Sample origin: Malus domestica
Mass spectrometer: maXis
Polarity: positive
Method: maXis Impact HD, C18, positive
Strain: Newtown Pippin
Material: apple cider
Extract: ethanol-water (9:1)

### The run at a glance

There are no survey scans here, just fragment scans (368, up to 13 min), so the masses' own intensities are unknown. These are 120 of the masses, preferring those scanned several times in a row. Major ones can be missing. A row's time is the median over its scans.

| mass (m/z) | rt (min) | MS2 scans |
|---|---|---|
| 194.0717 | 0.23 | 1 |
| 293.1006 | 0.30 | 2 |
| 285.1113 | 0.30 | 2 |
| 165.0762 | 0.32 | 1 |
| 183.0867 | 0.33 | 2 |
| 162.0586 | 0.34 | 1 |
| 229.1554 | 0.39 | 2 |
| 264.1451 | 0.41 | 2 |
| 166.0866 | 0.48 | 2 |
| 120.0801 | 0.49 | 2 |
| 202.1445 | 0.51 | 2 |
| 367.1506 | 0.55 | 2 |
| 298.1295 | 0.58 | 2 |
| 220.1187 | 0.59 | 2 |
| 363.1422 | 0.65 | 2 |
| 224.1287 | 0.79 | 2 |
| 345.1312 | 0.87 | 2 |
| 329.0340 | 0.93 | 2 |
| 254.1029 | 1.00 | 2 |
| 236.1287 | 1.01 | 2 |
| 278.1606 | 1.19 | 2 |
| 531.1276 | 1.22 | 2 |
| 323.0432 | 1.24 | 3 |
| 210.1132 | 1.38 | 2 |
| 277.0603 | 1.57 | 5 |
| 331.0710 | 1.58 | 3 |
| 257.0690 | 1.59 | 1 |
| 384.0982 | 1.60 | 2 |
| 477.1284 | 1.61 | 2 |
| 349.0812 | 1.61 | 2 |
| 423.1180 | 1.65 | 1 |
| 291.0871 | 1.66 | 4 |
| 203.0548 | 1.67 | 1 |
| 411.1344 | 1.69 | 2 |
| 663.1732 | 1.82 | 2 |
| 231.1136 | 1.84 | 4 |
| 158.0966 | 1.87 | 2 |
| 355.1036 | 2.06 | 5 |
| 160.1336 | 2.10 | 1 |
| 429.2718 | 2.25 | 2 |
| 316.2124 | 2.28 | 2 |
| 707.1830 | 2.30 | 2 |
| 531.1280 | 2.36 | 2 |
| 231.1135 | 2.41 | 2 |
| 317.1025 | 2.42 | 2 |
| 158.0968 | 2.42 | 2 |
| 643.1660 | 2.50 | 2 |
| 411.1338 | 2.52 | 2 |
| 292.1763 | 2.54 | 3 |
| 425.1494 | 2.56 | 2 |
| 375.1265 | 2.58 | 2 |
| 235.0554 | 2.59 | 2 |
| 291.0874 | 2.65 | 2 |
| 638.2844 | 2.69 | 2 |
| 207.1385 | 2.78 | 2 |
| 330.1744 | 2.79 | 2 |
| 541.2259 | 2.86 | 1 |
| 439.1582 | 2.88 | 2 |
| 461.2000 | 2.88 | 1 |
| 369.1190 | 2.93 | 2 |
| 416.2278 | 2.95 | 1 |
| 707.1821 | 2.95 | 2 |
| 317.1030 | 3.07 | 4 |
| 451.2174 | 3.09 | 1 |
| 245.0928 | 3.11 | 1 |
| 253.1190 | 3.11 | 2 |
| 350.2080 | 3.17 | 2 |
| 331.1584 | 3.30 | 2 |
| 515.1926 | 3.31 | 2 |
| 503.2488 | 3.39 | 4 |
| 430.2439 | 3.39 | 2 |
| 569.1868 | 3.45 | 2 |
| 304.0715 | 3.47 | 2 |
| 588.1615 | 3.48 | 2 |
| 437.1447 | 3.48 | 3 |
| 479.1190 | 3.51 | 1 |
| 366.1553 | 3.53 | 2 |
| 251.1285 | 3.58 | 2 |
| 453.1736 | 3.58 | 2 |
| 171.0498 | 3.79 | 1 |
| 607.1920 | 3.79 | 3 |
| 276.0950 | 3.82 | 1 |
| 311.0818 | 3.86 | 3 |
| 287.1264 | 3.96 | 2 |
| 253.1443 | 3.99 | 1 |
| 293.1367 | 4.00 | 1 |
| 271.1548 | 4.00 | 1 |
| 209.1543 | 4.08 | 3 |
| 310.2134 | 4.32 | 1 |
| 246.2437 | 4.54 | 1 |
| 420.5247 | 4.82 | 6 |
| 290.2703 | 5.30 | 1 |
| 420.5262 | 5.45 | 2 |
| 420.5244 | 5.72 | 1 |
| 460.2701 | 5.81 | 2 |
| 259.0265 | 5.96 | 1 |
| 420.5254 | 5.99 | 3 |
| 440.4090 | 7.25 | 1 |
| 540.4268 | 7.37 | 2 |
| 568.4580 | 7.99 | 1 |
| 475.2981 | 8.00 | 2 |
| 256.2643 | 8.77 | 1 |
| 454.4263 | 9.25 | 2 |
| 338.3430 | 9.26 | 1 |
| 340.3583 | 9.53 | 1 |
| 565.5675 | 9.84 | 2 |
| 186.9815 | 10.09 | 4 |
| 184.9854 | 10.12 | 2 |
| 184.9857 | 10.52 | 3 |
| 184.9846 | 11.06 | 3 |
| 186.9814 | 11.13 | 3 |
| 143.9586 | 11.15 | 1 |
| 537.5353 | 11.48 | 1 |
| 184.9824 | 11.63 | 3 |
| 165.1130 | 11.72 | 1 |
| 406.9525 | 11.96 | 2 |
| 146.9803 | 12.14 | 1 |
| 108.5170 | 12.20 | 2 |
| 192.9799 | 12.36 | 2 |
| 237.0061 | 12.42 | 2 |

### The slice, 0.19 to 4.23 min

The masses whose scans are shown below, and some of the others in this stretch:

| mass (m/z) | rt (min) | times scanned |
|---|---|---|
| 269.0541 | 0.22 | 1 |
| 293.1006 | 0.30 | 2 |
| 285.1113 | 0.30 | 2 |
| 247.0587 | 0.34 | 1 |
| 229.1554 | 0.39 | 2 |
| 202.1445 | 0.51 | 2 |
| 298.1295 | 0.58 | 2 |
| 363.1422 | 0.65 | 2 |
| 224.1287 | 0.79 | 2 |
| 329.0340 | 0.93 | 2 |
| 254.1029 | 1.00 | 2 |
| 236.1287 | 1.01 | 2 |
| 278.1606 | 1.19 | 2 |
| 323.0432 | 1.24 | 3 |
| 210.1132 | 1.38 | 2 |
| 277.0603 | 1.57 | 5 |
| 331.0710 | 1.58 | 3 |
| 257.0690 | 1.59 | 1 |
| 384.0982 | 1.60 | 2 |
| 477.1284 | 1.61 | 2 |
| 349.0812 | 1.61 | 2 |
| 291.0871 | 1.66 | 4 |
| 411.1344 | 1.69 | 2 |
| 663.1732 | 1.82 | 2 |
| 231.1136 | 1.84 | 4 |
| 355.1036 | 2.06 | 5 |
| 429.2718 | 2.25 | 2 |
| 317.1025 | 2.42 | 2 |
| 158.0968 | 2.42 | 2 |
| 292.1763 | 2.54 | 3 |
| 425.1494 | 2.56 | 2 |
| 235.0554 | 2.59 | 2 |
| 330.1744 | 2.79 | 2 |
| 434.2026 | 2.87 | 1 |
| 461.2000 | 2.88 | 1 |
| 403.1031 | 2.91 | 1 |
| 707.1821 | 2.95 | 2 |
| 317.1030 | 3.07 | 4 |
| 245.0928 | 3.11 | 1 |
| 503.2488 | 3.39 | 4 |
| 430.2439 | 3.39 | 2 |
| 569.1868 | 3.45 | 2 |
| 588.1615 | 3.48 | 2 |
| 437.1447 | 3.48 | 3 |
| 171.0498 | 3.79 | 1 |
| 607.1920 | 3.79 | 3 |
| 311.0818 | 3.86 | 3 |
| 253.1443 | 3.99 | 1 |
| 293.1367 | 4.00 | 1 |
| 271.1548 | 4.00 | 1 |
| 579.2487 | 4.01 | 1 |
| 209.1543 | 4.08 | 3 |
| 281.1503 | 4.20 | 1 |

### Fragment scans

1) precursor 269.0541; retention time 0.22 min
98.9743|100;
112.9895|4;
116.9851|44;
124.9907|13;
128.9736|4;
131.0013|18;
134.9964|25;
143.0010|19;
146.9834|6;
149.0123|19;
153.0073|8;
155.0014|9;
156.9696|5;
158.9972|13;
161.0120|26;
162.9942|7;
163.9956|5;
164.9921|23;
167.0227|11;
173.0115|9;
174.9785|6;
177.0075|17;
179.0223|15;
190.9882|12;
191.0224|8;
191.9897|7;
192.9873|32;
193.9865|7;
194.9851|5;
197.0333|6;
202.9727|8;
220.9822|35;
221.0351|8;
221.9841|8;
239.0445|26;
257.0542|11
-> Probably not a sample metabolite as such: calcium adduct ion, CaC6H14N4O4Na+. Confidence 0.57.

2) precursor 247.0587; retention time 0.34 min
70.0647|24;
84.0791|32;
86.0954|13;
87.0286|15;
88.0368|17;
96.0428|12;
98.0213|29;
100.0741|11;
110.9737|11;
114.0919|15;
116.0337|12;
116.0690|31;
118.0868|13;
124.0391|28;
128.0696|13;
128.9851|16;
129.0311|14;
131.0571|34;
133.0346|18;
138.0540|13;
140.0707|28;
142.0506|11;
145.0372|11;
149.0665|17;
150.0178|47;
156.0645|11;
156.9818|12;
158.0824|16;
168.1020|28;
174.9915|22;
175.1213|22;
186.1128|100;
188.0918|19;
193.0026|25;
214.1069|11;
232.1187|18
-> Fragments with one fitting formula: 168.1020 C9H14NO2+, 140.0707 C7H10NO2+, 124.0391 C6H6NO2+, 116.0337 C4H6NO3+, 70.0647 C4H8N+. Possible markers: 70.0647 (proline immonium).

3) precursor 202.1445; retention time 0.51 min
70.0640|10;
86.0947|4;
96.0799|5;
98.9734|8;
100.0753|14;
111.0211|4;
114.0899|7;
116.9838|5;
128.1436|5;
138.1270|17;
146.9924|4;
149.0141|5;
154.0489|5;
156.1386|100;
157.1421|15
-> C10H20NO3+; most likely C10H19NO3 as [M+H]+. No structure assigned. This scan alone may not settle the call. Confidence 0.92.
Structure candidates for C10H19NO3 [M+H]+, most likely first:
CC(=O)C(C)NC(CC(C)C)C(=O)O (in silico) 0.07
CCC(C)C(NC(C)C(C)=O)C(=O)O (in silico) 0.06
other 0.87
Peak assignments:
m/z 156.1386 C9H18NO+
m/z 138.1270 C9H16N+
m/z 128.1436 C8H18N+
m/z 100.0753 C5H10NO+
m/z 96.0799 C6H10N+
m/z 70.0640 C4H8N+

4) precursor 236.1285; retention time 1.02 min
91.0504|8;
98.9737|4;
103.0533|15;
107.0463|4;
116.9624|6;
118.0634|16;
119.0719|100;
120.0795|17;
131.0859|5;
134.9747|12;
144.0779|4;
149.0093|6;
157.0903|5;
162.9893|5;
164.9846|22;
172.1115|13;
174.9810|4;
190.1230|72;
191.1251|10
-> C13H18NO3+; most likely C13H17NO3 as [M+H]+. No structure assigned. Confidence 0.93. Likely class: Carboxylic acids and derivatives. This scan alone may not settle the call.
Structure candidates for C13H17NO3 [M+H]+, most likely first:
CC(=O)C(C)NC(Cc1ccccc1)C(=O)O (in silico) 0.17
other 0.83
Peak assignments:
m/z 190.1230 C12H16NO+
m/z 172.1115 C12H14N+
m/z 131.0859 C10H11+
m/z 120.0795 C8H10N+
m/z 119.0719 C8H9N+•
m/z 103.0533 C8H7+

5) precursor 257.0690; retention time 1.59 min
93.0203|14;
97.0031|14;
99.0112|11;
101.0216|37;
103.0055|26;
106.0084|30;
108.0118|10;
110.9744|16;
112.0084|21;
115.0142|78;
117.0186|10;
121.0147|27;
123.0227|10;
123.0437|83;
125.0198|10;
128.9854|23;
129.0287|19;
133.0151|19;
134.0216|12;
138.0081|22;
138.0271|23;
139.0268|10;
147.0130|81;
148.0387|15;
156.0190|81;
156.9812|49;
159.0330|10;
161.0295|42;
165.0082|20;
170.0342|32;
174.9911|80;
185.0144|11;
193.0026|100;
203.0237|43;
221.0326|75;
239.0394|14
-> Fragments with one fitting formula: 123.0437 C7H7O2+.

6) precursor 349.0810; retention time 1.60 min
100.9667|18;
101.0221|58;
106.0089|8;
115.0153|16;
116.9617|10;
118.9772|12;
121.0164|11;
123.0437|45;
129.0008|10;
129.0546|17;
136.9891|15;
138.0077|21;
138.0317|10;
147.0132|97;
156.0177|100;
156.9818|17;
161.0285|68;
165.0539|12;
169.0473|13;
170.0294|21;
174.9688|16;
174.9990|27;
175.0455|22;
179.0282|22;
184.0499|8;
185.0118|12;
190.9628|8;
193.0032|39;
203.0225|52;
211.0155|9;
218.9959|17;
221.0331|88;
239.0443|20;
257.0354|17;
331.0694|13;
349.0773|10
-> Neutral losses: H2O to 331.0694, C6H10O4 to 203.0225. Fragments with one fitting formula: 129.0546 C6H9O3+, 123.0437 C7H7O2+.

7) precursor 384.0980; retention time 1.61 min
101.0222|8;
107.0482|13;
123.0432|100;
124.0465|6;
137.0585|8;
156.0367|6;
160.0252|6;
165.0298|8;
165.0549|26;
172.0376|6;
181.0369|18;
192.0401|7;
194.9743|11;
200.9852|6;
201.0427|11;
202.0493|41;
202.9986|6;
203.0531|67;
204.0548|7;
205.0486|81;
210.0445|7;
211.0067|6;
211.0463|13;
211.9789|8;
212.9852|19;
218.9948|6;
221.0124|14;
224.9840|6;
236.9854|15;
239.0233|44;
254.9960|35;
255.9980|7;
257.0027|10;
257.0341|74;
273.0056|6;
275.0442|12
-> No annotation.

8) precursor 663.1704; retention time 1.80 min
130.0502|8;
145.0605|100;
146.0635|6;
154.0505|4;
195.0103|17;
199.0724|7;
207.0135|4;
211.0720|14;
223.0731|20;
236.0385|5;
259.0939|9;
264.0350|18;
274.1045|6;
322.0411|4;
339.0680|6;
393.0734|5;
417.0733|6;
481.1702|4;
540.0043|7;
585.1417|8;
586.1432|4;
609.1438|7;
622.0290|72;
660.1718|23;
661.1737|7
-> Fragments with one fitting formula: 145.0605 C5H9N2O3+, 130.0502 C5H8NO3+.

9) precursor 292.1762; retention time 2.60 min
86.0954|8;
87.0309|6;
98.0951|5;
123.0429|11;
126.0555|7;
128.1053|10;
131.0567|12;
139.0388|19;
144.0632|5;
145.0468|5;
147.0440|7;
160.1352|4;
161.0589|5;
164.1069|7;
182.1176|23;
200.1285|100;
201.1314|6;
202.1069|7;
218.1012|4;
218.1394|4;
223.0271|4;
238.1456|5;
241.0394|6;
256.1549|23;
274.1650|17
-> C13H26NO6+; most likely C13H25NO6 as [M+H]+. No structure assigned. Confidence 0.76.
Peak assignments:
m/z 274.1650 C13H24NO5+
m/z 256.1549 C13H22NO4+
m/z 218.1012 C9H16NO5+
m/z 202.1069 C9H16NO4+
m/z 200.1285 C10H18NO3+
m/z 182.1176 C10H16NO2+
m/z 164.1069 C10H14NO+
m/z 161.0589 C10H9O2+
m/z 147.0440 C9H7O2+
m/z 139.0388 C7H7O3+
m/z 126.0555 C6H8NO2+
m/z 123.0429 C7H7O2+
m/z 86.0954 C5H12N+

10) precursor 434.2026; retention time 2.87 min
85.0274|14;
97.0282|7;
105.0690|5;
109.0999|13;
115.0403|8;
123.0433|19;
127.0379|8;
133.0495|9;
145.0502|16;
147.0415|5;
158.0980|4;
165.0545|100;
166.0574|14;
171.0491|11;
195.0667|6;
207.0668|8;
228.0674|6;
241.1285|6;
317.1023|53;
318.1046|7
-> C19H32NO10+; most likely C19H28O10 as [M+NH4]+. No structure assigned. Confidence 0.94.
Peak assignments:
m/z 317.1023 C17H17O6+
m/z 241.1285 C9H21O7+
m/z 171.0491 C4H11O7+
m/z 165.0545 C9H9O3+
m/z 133.0495 C5H9O4+
m/z 127.0379 C6H7O3+
m/z 123.0433 C7H7O2+
m/z 105.0690 C8H9+
m/z 97.0282 C5H5O2+
m/z 85.0274 C4H5O2+

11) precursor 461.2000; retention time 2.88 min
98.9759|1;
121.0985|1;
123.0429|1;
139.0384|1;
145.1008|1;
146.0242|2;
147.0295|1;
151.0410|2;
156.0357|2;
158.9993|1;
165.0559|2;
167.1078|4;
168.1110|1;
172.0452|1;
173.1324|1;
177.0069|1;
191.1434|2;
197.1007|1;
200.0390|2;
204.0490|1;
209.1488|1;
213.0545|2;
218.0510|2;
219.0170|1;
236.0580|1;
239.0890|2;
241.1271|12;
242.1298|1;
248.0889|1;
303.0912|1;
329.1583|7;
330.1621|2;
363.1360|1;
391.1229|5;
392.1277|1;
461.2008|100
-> The ion is C19H34NaO11+. Confidence 0.93. Likely class: Fatty Acyls. Another ion of the same compound would help confirm this.
Peak assignments:
m/z 461.2008 C19H34NaO11+ precursor
m/z 329.1583 C16H25O7+
m/z 303.0912 C9H19O11+
m/z 241.1271 C9H21O7+
m/z 239.0890 C10H16NaO5+
m/z 213.0545 C13H9O3+
m/z 197.1007 C7H17O6+
m/z 191.1434 C13H19O+
m/z 173.1324 C13H17+
m/z 145.1008 C11H13+
m/z 139.0384 C7H7O3+
m/z 123.0429 C7H7O2+

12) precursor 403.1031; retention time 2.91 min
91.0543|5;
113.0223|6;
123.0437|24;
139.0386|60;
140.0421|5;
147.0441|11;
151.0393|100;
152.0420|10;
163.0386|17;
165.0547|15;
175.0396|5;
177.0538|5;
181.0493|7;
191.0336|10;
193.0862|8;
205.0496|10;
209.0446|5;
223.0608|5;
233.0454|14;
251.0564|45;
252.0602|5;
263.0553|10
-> C20H19O9+; most likely C20H18O9 as [M+H]+. No structure assigned. Confidence 0.96.
Structure candidates for C20H18O9 [M+H]+, most likely first:
O=C1COC(Cc2c(O)cc(O)c3c2OC(c2ccc(O)c(O)c2)C(O)C3)=C1O 0.15
O=C1COC(Cc2c(O)cc3c(c2O)CC(O)C(c2ccc(O)c(O)c2)O3)=C1O 0.10
other 0.75
Peak assignments:
m/z 263.0553 C13H11O6+
m/z 209.0446 C10H9O5+
m/z 205.0496 C11H9O4+
m/z 193.0862 C11H13O3+
m/z 191.0336 C10H7O4+
m/z 181.0493 C9H9O4+
m/z 177.0538 C10H9O3+
m/z 165.0547 C9H9O3+
m/z 163.0386 C9H7O3+
m/z 151.0393 C8H7O3+
m/z 147.0441 C9H7O2+
m/z 139.0386 C7H7O3+
m/z 123.0437 C7H7O2+
m/z 113.0223 C5H5O3+
m/z 91.0543 C7H7+

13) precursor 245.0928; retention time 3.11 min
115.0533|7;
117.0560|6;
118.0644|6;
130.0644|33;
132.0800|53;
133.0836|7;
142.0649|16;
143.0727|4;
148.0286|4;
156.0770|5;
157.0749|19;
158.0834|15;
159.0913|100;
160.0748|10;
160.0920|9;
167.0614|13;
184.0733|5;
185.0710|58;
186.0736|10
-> The ion is C13H13N2O3+. Confidence 0.99. Likely class: Indoles and derivatives.
Peak assignments:
m/z 185.0710 C11H9N2O+
m/z 160.0748 C10H10NO+
m/z 159.0913 C10H11N2+
m/z 158.0834 C10H10N2+•
m/z 157.0749 C10H9N2+
m/z 142.0649 C10H8N+
m/z 132.0800 C9H10N+
m/z 130.0644 C9H8N+
m/z 118.0644 C8H8N+
m/z 115.0533 C9H7+

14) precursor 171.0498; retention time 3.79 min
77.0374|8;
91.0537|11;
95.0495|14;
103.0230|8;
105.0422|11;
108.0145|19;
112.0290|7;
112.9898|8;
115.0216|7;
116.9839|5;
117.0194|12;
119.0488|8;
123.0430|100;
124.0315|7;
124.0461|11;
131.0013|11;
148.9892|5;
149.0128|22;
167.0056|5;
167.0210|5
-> Fragments with one fitting formula: 95.0495 C6H7O+.

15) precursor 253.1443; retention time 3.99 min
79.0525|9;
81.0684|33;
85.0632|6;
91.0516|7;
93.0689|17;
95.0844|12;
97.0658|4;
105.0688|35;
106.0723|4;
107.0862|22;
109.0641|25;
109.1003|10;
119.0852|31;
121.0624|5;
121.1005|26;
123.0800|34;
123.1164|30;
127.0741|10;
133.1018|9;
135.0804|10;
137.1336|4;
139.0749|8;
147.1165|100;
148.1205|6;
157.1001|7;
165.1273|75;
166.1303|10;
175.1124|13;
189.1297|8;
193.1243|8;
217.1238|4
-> The ion is C14H21O4+. Confidence 0.99.
Peak assignments:
m/z 165.1273 C11H17O+
m/z 157.1001 C12H13+
m/z 147.1165 C11H15+
m/z 139.0749 C8H11O2+
m/z 135.0804 C9H11O+
m/z 133.1018 C10H13+
m/z 123.1164 C9H15+
m/z 123.0800 C8H11O+
m/z 121.1005 C9H13+
m/z 119.0852 C9H11+
m/z 109.1003 C8H13+
m/z 109.0641 C7H9O+
m/z 107.0862 C8H11+
m/z 105.0688 C8H9+
m/z 95.0844 C7H11+
m/z 93.0689 C7H9+

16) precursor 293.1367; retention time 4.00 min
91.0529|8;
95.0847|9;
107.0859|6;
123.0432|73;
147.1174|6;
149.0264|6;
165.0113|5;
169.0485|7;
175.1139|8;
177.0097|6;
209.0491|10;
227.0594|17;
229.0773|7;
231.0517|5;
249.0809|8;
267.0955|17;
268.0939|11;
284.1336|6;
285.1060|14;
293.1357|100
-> The ion is C14H22NaO5+. Another ion of the same compound would help confirm this.

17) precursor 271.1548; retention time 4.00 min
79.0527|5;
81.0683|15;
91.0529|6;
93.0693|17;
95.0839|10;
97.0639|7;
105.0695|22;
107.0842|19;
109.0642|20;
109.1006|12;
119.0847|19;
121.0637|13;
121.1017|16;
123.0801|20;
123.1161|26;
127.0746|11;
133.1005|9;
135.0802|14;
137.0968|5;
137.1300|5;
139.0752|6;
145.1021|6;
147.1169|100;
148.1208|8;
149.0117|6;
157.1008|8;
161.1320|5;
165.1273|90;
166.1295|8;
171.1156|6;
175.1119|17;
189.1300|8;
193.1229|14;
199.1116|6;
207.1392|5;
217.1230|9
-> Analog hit: FA 12:2;O2 | [M+H]+ | delta +42.0106 | +C2H2O. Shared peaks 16, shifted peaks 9. Formula C14H22O5, [M+H]+. The link is tentative.
Peak assignments:
m/z 199.1116 C14H15O+
m/z 175.1119 C12H15O+
m/z 165.1273 C11H17O+
m/z 157.1008 C12H13+
m/z 147.1169 C11H15+
m/z 139.0752 C8H11O2+
m/z 135.0802 C9H11O+
m/z 133.1005 C10H13+
m/z 127.0746 C7H11O2+
m/z 123.1161 C9H15+
m/z 123.0801 C8H11O+
m/z 121.1017 C9H13+
m/z 121.0637 C8H9O+
m/z 119.0847 C9H11+
m/z 109.1006 C8H13+
m/z 109.0642 C7H9O+
m/z 105.0695 C8H9+
m/z 97.0639 C6H9O+
m/z 93.0693 C7H9+

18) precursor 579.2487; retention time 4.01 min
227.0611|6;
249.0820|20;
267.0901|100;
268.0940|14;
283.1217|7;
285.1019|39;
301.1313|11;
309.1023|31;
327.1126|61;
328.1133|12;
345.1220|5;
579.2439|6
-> Ion C33H34F3N2O4+; neutral C33H33F3N2O4, RDBE 17; structure open.
Peak assignments:
m/z 579.2439 C33H34F3N2O4+ precursor
m/z 345.1220 C21H17N2O3+
m/z 301.1313 C17H19NO4+•
m/z 283.1217 C20H15N2+
m/z 267.0901 C19H11N2+

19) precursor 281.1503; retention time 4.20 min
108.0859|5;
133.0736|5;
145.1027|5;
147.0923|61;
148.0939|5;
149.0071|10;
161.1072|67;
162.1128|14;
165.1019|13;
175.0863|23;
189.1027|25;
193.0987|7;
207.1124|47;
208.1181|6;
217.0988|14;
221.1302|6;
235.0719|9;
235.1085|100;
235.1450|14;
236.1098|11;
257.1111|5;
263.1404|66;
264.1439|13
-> Fragments with one fitting formula: 165.1019 C9H13N2O+, 161.1072 C10H13N2+.

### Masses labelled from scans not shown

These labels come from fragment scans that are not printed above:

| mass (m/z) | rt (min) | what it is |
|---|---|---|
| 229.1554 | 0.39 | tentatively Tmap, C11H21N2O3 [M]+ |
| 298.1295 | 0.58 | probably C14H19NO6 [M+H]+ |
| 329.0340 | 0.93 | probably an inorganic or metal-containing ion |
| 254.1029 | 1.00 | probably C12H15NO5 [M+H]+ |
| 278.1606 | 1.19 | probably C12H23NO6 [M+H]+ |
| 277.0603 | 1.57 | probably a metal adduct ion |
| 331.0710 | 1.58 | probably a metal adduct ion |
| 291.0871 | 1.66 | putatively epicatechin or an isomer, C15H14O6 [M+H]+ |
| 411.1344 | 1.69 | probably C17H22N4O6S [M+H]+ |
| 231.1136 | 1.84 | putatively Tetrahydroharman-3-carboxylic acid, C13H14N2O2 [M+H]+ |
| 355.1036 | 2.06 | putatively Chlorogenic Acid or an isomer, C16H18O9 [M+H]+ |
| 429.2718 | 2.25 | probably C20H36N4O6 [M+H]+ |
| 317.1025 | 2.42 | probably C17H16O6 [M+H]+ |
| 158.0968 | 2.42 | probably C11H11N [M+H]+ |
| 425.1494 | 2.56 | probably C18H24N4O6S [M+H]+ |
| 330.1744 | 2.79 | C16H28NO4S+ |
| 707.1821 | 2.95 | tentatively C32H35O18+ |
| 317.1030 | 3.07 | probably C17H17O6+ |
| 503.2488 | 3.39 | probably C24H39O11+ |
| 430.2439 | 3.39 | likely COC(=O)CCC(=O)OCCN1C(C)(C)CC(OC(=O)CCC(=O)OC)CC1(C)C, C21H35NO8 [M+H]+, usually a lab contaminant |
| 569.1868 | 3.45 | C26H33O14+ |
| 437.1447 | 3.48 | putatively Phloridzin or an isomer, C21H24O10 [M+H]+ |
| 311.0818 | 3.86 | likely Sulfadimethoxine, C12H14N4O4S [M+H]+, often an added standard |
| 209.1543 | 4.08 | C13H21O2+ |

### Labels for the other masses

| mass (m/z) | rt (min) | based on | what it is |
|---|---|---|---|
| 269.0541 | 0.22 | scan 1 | probably a calcium adduct ion |
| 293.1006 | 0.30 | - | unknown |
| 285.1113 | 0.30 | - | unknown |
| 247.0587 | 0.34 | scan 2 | unknown |
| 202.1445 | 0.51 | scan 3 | probably C10H19NO3 [M+H]+ |
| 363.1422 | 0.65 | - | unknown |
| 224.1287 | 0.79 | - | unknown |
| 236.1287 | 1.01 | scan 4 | probably C13H17NO3 [M+H]+ |
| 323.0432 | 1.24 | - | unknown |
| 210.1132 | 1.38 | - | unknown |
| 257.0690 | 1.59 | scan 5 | unknown |
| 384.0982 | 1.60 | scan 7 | unknown |
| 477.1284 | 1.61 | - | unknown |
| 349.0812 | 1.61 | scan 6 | unknown |
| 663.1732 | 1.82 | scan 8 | unknown |
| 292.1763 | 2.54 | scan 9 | probably C13H25NO6 [M+H]+ |
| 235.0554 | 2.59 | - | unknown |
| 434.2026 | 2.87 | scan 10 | probably C19H28O10 [M+NH4]+ |
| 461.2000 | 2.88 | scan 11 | probably C19H34NaO11+ |
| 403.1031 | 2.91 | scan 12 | probably C20H18O9 [M+H]+ |
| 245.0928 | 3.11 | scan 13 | C13H13N2O3+ |
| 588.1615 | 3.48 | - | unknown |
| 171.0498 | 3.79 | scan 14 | unknown |
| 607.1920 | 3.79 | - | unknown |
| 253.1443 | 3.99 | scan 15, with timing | probably [M+H-H2O]+ of the molecule that gives 271.1548 (C14H22O5) |
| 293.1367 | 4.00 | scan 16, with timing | probably [M+Na]+ of the molecule that gives 271.1548 (C14H22O5) |
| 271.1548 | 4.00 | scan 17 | probably C14H22O5 [M+H]+ |
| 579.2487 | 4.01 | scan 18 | C33H34F3N2O4+ |
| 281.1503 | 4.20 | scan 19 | unknown |

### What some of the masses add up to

- At 4.00 min, 3 masses probably come from one molecule, C14H22O5: 271.1548 [M+H]+, 293.1367 [M+Na]+ and 253.1443 [M+H-H2O]+.